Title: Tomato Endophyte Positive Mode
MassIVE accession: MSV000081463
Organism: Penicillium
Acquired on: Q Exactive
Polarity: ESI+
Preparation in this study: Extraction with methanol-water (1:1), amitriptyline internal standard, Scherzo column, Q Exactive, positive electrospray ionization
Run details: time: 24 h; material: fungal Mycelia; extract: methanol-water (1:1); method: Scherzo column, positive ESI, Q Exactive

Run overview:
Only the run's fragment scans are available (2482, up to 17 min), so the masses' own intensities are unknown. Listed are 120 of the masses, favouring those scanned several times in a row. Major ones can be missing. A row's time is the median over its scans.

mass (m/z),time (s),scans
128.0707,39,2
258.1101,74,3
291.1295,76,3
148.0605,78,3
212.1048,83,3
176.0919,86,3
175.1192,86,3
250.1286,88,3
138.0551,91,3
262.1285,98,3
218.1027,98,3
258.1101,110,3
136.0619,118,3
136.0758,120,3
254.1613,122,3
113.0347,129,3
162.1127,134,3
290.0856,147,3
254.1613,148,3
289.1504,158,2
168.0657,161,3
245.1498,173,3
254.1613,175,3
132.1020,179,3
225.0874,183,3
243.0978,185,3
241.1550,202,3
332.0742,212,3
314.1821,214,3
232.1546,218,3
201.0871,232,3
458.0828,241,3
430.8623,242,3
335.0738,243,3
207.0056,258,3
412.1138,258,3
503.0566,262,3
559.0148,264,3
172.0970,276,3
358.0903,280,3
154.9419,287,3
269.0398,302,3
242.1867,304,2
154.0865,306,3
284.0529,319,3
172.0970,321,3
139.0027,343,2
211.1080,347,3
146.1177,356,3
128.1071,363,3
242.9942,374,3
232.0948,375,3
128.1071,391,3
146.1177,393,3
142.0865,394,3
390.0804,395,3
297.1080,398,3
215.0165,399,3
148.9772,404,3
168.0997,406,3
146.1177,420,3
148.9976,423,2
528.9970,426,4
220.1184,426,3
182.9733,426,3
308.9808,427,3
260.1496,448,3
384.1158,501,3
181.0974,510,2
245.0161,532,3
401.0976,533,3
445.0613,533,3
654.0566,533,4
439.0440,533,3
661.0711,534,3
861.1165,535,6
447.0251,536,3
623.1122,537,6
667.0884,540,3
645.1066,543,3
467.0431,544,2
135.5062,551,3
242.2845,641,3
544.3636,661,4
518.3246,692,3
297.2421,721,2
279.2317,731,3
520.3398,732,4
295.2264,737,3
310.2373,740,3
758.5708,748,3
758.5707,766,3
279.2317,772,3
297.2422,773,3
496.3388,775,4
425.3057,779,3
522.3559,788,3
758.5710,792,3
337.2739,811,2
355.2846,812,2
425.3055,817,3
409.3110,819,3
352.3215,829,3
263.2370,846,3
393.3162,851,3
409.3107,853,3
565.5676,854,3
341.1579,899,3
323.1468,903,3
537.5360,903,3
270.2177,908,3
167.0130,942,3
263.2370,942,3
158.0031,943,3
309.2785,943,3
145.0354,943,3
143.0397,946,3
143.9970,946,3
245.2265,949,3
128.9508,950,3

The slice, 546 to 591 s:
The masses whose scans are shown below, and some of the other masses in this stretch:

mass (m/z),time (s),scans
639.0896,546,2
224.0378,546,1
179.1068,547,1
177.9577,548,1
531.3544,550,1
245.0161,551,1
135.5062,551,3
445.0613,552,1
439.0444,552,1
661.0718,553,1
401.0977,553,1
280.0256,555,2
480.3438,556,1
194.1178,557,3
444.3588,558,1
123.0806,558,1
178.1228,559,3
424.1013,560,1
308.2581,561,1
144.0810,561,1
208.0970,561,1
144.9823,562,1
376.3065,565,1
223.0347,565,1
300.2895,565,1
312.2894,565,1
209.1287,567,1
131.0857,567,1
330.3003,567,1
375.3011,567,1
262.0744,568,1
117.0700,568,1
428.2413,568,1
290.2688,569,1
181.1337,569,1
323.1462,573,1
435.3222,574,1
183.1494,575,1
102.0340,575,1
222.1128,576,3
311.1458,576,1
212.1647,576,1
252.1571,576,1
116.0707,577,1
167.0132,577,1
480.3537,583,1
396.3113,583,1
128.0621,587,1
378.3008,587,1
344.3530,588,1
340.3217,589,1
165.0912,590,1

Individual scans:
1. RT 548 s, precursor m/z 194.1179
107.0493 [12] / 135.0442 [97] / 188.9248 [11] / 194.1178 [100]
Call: Composition C11H16NO2+; not identified further.
Peaks: 107.0493 C7H7O+; 135.0442 C8H7O2+; 194.1178 C11H16NO2+ (precursor)

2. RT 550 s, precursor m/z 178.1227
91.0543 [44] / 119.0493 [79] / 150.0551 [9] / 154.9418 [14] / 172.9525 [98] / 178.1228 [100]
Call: Composition C11H16NO+; not identified further.
Chance of each structure for C11H16NO [M]+: (2-formylphenyl)methyl-trimethylazanium, C[N+](C)(C)Cc1ccccc1C=O, p=0.25; [(E)-2-(4-hydroxyphenyl)ethenyl]-trimethylazanium, C[N+](C)(C)C=Cc1ccc(O)cc1, p=0.06; trimethyl(phenacyl)azanium, C[N+](C)(C)CC(=O)c1ccccc1, p=0.05; trimethyl-(4-methylbenzoyl)azanium, Cc1ccc(C(=O)[N+](C)(C)C)cc1, p=0.04; not listed, p=0.60
Peaks: 91.0543 C7H7+; 119.0493 C8H7O+; 178.1228 C11H16NO+ (precursor)

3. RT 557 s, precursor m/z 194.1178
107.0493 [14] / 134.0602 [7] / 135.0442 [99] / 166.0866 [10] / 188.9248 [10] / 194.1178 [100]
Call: Composition C11H16NO2+; not identified further.
Chance of each structure for C11H16NO2 [M]+: (4-carboxyphenyl)methyl-trimethylazanium, C[N+](C)(C)Cc1ccc(C(=O)O)cc1, p=0.15; C[N+](C)(C)CC(=O)c1ccc(O)cc1 (in silico), p=0.07; not listed, p=0.78
Peaks: 107.0493 C7H7O+; 134.0602 C8H8NO+; 135.0442 C8H7O2+; 166.0866 C9H12NO2+; 194.1178 C11H16NO2+ (precursor)

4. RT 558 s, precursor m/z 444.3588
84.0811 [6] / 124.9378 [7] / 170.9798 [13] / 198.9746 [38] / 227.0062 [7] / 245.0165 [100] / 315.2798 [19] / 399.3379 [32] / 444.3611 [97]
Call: Neutral losses: CH3NO to 399.3379. Small ions: 84.0811 C5H10N+.

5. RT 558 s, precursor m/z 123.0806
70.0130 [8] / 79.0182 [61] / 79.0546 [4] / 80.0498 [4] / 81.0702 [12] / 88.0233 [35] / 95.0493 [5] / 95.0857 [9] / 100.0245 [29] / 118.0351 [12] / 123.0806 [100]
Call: Ion C8H11O+, likely [M+H]+ of C8H10O; structure open.

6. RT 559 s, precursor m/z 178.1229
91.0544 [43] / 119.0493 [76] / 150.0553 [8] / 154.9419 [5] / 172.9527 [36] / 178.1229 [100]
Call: Composition C11H16NO+; not identified further.
Chance of each structure for C11H16NO [M]+: (2-formylphenyl)methyl-trimethylazanium, C[N+](C)(C)Cc1ccccc1C=O, p=0.25; [(E)-2-(4-hydroxyphenyl)ethenyl]-trimethylazanium, C[N+](C)(C)C=Cc1ccc(O)cc1, p=0.06; trimethyl(phenacyl)azanium, C[N+](C)(C)CC(=O)c1ccccc1, p=0.05; trimethyl-(4-methylbenzoyl)azanium, Cc1ccc(C(=O)[N+](C)(C)C)cc1, p=0.04; not listed, p=0.60
Peaks: 91.0544 C7H7+; 119.0493 C8H7O+; 178.1229 C11H16NO+ (precursor)

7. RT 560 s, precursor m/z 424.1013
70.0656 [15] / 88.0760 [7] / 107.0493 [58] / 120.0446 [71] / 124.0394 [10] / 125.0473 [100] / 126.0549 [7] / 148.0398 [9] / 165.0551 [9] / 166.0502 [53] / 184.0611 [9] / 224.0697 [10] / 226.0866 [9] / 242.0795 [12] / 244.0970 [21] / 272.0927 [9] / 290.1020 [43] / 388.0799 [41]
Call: Tentative formulas, best first: C20H19NNaO8+, score 0.44; C14H22N3O10S+, score 0.15. Neutral losses: 2 H2O to 388.0799. Small ions: 124.0394 C6H6NO2+, 107.0493 C7H7O+, 88.0760 C4H10NO+, 70.0656 C4H8N+.

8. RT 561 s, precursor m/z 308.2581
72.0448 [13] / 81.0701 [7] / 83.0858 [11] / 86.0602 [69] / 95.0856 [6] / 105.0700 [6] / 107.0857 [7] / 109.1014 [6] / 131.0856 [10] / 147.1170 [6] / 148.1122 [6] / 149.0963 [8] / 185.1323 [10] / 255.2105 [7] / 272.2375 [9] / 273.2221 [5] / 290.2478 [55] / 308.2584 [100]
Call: Composition C19H34NO2+; not identified further.
Peaks: 72.0448 C3H6NO+; 81.0701 C6H9+; 83.0858 C6H11+; 86.0602 C4H8NO+; 95.0856 C7H11+; 105.0700 C8H9+; 107.0857 C8H11+; 109.1014 C8H13+; 131.0856 C10H11+; 147.1170 C11H15+; 148.1122 C10H14N+; 149.0963 C10H13O+; 255.2105 C19H27+; 272.2375 C19H30N+; 273.2221 C19H29O+; 290.2478 C19H32NO+; 308.2584 C19H34NO2+ (precursor)

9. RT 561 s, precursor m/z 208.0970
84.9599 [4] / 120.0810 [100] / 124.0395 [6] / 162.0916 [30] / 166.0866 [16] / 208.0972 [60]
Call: N-acetylphenylalanine, C11H13NO3, [M+H]+, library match (level 2). SMILES c1ccccc1CC(NC(C)=O)C(=O)O. Class: Organic acids and derivatives > Carboxylic acids and derivatives.
Peaks: 120.0810 C8H10N+ phenylalanine immonium; 162.0916 C10H12NO+; 166.0866 C9H12NO2+; 208.0972 C11H14NO3+ (precursor)

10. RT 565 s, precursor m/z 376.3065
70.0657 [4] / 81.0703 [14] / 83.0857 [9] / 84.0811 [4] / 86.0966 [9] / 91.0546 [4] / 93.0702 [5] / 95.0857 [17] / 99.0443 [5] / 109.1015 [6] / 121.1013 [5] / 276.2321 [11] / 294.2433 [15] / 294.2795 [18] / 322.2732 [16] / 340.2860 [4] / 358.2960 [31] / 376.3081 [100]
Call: Ion C20H42NO5+, likely [M+H]+ of C20H41NO5; structure open.
Peaks: 70.0657 C4H8N+; 81.0703 C6H9+; 83.0857 C6H11+; 84.0811 C5H10N+; 86.0966 C5H12N+; 91.0546 C7H7+; 93.0702 C7H9+; 95.0857 C7H11+; 99.0443 C5H7O2+; 109.1015 C8H13+; 121.1013 C9H13+; 276.2321 C18H30NO+; 294.2433 C18H32NO2+; 294.2795 C19H36NO+; 322.2732 C20H36NO2+; 340.2860 C20H38NO3+; 358.2960 C20H40NO4+; 376.3081 C20H42NO5+ (precursor)

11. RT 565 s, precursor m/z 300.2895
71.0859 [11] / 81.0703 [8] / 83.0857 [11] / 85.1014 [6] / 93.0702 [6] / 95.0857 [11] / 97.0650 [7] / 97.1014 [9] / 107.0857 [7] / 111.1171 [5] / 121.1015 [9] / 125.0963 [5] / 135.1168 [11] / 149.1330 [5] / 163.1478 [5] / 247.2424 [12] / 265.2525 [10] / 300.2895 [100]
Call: Composition C18H38NO2+; not identified further.
Peaks: 71.0859 C5H11+; 81.0703 C6H9+; 83.0857 C6H11+; 85.1014 C6H13+; 93.0702 C7H9+; 95.0857 C7H11+; 97.0650 C6H9O+; 97.1014 C7H13+; 107.0857 C8H11+; 111.1171 C8H15+; 121.1015 C9H13+; 125.0963 C8H13O+; 135.1168 C10H15+; 149.1330 C11H17+; 163.1478 C12H19+; 247.2424 C18H31+; 265.2525 C18H33O+; 300.2895 C18H38NO2+ (precursor)

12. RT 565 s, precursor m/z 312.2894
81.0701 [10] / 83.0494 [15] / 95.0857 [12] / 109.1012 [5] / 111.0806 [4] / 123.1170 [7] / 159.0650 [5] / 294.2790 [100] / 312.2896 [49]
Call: Composition C19H38NO2+; not identified further.
Peaks: 81.0701 C6H9+; 83.0494 C5H7O+; 95.0857 C7H11+; 109.1012 C8H13+; 111.0806 C7H11O+; 123.1170 C9H15+; 294.2790 C19H36NO+; 312.2896 C19H38NO2+ (precursor)

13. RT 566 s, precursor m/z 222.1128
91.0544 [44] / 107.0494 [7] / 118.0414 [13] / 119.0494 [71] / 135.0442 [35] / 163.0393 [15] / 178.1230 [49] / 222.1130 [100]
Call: Composition C12H16NO3+; not identified further.
Peaks: 91.0544 C7H7+; 107.0494 C7H7O+; 118.0414 C8H6O+•; 119.0494 C8H7O+; 135.0442 C8H7O2+; 163.0393 C9H7O3+; 178.1230 C11H16NO+; 222.1130 C12H16NO3+ (precursor)

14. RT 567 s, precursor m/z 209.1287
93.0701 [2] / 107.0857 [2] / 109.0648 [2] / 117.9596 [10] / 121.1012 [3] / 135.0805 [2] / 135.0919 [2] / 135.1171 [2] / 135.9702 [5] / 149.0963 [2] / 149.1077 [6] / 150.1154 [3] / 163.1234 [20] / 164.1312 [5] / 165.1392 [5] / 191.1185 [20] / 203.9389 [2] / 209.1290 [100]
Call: Composition C11H17N2O2+; not identified further.
Peaks: 93.0701 C7H9+; 107.0857 C8H11+; 109.0648 C7H9O+; 121.1012 C9H13+; 135.0805 C9H11O+; 135.0919 C8H11N2+; 135.1171 C10H15+; 149.0963 C10H13O+; 149.1077 C9H13N2+; 150.1154 C9H14N2+•; 163.1234 C10H15N2+; 164.1312 C10H16N2+•; 165.1392 C10H17N2+; 191.1185 C11H15N2O+; 209.1290 C11H17N2O2+ (precursor)

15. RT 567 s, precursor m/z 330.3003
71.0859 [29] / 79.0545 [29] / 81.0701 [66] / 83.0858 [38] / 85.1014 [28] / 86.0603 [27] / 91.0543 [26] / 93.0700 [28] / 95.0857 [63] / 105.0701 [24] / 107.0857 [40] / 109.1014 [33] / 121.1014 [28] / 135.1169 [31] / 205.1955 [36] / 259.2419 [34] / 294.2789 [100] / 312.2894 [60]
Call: Ion C19H40NO3+, likely [M+H]+ of C19H39NO3; structure open.
Peaks: 71.0859 C5H11+; 79.0545 C6H7+; 81.0701 C6H9+; 83.0858 C6H11+; 85.1014 C6H13+; 86.0603 C4H8NO+; 91.0543 C7H7+; 93.0700 C7H9+; 95.0857 C7H11+; 105.0701 C8H9+; 107.0857 C8H11+; 109.1014 C8H13+; 121.1014 C9H13+; 135.1169 C10H15+; 259.2419 C19H31+; 294.2789 C19H36NO+; 312.2894 C19H38NO2+

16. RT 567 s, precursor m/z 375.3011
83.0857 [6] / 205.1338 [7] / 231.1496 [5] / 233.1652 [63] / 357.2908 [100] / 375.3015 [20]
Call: Ion C23H39N2O2+, likely [M+H]+ of C23H38N2O2; structure open.
Peaks: 83.0857 C6H11+; 205.1338 C12H17N2O+; 231.1496 C14H19N2O+; 233.1652 C14H21N2O+; 357.2908 C23H37N2O+; 375.3015 C23H39N2O2+ (precursor)

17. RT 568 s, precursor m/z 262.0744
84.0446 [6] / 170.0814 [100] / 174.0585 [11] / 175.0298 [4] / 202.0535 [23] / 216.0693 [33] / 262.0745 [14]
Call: Composition C10H16NO5S+; not identified further. Likely class: Carboxylic acids and derivatives.
Chance of each structure for C10H17NO6S [M+H-H2O]+: O=C(O)CCCC(NC(CCS)C(=O)O)C(=O)O, p=0.06; CSCCC(NC(CCC(=O)O)C(=O)O)C(=O)O, p=0.04; not listed, p=0.90
Peaks: 84.0446 C4H6NO+; 170.0814 C8H12NO3+; 174.0585 C7H12NO2S+; 202.0535 C8H12NO3S+; 216.0693 C9H14NO3S+; 262.0745 C10H16NO5S+ (precursor)

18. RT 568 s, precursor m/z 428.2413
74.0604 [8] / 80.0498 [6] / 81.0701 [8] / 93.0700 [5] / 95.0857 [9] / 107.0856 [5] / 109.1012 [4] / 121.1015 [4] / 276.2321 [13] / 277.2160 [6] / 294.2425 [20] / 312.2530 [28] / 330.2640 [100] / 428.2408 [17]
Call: Tentative formulas, best first: C20H39KNO6+, score 0.09. Neutral losses: H3PO4 to 330.2640. Small ions: 95.0857 C7H11+, 81.0701 C6H9+, 80.0498 C5H6N+, 74.0604 C3H8NO+.

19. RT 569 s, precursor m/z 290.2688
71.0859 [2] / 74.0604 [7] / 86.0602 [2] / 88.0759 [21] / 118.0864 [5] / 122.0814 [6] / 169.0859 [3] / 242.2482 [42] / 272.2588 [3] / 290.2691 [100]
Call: Composition C16H36NO3+; not identified further. Likely class: Organonitrogen compounds.
Peaks: 71.0859 C5H11+; 74.0604 C3H8NO+; 86.0602 C4H8NO+; 88.0759 C4H10NO+; 118.0864 C5H12NO2+; 122.0814 C4H12NO3+; 242.2482 C15H32NO+; 272.2588 C16H34NO2+; 290.2691 C16H36NO3+ (precursor)

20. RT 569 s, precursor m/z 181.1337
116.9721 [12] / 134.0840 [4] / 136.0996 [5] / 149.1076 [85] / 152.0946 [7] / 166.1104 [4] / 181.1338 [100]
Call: Ion C10H17N2O+, likely [M+H]+ of C10H16N2O; structure open. Likely class: Diazines.
Peaks: 149.1076 C9H13N2+; 181.1338 C10H17N2O+ (precursor)

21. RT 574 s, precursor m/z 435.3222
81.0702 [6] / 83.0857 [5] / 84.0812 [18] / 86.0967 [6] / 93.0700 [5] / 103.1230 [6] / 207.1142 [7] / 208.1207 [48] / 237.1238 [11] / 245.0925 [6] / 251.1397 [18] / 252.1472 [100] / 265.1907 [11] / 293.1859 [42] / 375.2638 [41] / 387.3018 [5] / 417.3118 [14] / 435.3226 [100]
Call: Best ion formula, uncertain: C25H43N2O4+.
Peaks: 81.0702 C6H9+; 83.0857 C6H11+; 84.0812 C5H10N+; 86.0967 C5H12N+; 93.0700 C7H9+; 103.1230 C5H15N2+; 208.1207 C11H16N2O2+•; 237.1238 C12H17N2O3+; 251.1397 C13H19N2O3+; 252.1472 C13H20N2O3+•; 265.1907 C15H25N2O2+; 293.1859 C16H25N2O3+; 375.2638 C22H35N2O3+; 387.3018 C24H39N2O2+; 417.3118 C25H41N2O3+; 435.3226 C25H43N2O4+ (precursor)

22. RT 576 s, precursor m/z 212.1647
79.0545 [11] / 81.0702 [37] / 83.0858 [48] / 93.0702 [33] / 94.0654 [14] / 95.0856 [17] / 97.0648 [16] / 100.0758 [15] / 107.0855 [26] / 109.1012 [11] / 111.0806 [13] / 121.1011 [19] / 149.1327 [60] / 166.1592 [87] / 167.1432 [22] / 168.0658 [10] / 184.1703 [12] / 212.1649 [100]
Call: Composition C12H22NO2+; not identified further.
Peaks: 79.0545 C6H7+; 81.0702 C6H9+; 83.0858 C6H11+; 93.0702 C7H9+; 94.0654 C6H8N+; 95.0856 C7H11+; 97.0648 C6H9O+; 100.0758 C5H10NO+; 107.0855 C8H11+; 109.1012 C8H13+; 111.0806 C7H11O+; 121.1011 C9H13+; 149.1327 C11H17+; 166.1592 C11H20N+; 167.1432 C11H19O+; 184.1703 C11H22NO+; 212.1649 C12H22NO2+ (precursor)

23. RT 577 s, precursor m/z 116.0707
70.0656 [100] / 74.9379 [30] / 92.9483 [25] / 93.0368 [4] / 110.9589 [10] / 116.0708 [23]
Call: Likely Proline, O=C(O)C1CCCN1 or a close isomer (C5H9NO2, [M+H]+). Likely class: Carboxylic acids and derivatives.
Chance of each structure for C5H9NO2 [M+H]+: Proline, O=C(O)C1CCCN1, p=0.48; not listed, p=0.52
Peaks: 70.0656 C4H8N+; 116.0708 C5H10NO2+ (precursor)

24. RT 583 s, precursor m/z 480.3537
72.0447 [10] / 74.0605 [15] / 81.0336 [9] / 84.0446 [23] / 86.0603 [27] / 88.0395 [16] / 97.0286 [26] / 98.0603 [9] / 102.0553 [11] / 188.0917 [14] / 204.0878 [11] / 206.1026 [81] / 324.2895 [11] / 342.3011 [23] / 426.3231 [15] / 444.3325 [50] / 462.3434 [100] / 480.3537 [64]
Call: Composition C24H50NO8+; not identified further.
Peaks: 72.0447 C3H6NO+; 74.0605 C3H8NO+; 81.0336 C5H5O+; 84.0446 C4H6NO+; 86.0603 C4H8NO+; 88.0395 C3H6NO2+; 97.0286 C5H5O2+; 98.0603 C5H8NO+; 102.0553 C4H8NO2+; 188.0917 C8H14NO4+; 204.0878 C8H14NO5+; 206.1026 C8H16NO5+; 342.3011 C20H40NO3+; 426.3231 C24H44NO5+; 444.3325 C24H46NO6+; 462.3434 C24H48NO7+; 480.3537 C24H50NO8+ (precursor)

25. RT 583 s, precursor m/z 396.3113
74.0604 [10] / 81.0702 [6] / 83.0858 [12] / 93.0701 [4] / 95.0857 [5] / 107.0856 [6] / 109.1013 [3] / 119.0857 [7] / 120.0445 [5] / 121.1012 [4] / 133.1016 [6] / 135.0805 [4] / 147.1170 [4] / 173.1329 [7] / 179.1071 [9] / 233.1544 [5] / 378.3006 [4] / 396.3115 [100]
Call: Best ion formula, uncertain: C23H42NO4+.
Peaks: 74.0604 C3H8NO+; 81.0702 C6H9+; 83.0858 C6H11+; 93.0701 C7H9+; 95.0857 C7H11+; 107.0856 C8H11+; 109.1013 C8H13+; 119.0857 C9H11+; 120.0445 C7H6NO+; 121.1012 C9H13+; 133.1016 C10H13+; 135.0805 C9H11O+; 147.1170 C11H15+; 173.1329 C13H17+; 179.1071 C11H15O2+; 378.3006 C23H40NO3+; 396.3115 C23H42NO4+ (precursor)

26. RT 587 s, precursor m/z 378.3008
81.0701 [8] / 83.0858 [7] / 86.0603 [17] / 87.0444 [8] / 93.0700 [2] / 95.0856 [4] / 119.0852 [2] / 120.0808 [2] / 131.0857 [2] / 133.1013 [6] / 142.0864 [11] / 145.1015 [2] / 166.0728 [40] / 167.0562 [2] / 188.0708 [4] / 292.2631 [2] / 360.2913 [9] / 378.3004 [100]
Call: Best ion formula, uncertain: C23H40NO3+.
Peaks: 81.0701 C6H9+; 83.0858 C6H11+; 86.0603 C4H8NO+; 87.0444 C4H7O2+; 93.0700 C7H9+; 95.0856 C7H11+; 119.0852 C9H11+; 120.0808 C8H10N+; 131.0857 C10H11+; 133.1013 C10H13+; 142.0864 C7H12NO2+; 145.1015 C11H13+; 292.2631 C19H34NO+; 360.2913 C23H38NO2+; 378.3004 C23H40NO3+ (precursor)

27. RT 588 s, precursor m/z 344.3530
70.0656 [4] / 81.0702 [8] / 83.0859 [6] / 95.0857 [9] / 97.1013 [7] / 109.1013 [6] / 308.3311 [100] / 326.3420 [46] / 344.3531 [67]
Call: Ion C21H46NO2+, likely [M+H]+ of C21H45NO2; structure open.
Peaks: 70.0656 C4H8N+; 81.0702 C6H9+; 83.0859 C6H11+; 95.0857 C7H11+; 97.1013 C7H13+; 109.1013 C8H13+; 308.3311 C21H42N+; 326.3420 C21H44NO+; 344.3531 C21H46NO2+ (precursor)

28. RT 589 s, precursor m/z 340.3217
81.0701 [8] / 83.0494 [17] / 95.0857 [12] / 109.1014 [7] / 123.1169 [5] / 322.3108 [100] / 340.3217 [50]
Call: Ion C21H42NO2+, likely [M+H]+ of C21H41NO2; structure open.
Peaks: 81.0701 C6H9+; 83.0494 C5H7O+; 95.0857 C7H11+; 109.1014 C8H13+; 123.1169 C9H15+; 322.3108 C21H40NO+; 340.3217 C21H42NO2+ (precursor)

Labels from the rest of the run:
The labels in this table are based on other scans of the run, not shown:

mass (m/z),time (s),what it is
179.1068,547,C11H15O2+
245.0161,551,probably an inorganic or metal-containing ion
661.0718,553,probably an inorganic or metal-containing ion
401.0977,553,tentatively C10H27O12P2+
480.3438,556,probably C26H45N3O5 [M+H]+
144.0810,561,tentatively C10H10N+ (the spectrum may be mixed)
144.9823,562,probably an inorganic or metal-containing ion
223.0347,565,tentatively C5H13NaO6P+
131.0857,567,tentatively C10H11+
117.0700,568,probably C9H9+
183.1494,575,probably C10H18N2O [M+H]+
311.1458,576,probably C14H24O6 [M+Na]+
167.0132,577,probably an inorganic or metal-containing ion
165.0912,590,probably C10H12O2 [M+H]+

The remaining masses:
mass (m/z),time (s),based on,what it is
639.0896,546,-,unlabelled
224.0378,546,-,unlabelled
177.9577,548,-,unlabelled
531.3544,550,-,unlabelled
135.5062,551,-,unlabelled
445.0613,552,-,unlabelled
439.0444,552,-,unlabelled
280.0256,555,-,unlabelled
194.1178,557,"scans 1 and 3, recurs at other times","C11H16NO2+ (perhaps background, or a peak's tail)"
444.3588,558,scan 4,unlabelled
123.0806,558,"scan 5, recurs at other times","probably C8H10O [M+H]+ (perhaps background, or a peak's tail)"
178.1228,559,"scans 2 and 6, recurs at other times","C11H16NO+ (perhaps background, or a peak's tail)"
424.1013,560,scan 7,unlabelled
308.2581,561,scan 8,C19H34NO2+
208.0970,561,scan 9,"putatively N-acetylphenylalanine, C11H13NO3 [M+H]+"
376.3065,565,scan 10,probably C20H41NO5 [M+H]+
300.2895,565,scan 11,C18H38NO2+
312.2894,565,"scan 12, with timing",probably [M+H-H2O]+ of the molecule that gives 330.3003 (C19H39NO3)
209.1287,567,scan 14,C11H17N2O2+
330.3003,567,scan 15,probably C19H39NO3 [M+H]+
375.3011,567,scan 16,probably C23H38N2O2 [M+H]+
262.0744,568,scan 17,C10H16NO5S+
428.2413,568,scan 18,unlabelled
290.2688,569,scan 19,C16H36NO3+
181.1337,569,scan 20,probably C10H16N2O [M+H]+
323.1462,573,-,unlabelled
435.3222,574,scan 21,tentatively C25H43N2O4+
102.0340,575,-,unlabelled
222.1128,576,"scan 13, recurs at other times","C12H16NO3+ (perhaps background, or a peak's tail)"
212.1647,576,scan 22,C12H22NO2+
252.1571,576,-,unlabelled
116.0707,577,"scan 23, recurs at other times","likely Proline or an isomer, C5H9NO2 [M+H]+ (perhaps background, or a peak's tail)"
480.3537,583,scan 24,C24H50NO8+
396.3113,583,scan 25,tentatively C23H42NO4+
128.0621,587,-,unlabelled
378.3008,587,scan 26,tentatively C23H40NO3+
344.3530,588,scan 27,probably C21H45NO2 [M+H]+
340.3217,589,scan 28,probably C21H41NO2 [M+H]+

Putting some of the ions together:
- At 567 s, 2 masses probably come from one molecule, C19H39NO3: 330.3003 [M+H]+ and 312.2894 [M+H-H2O]+.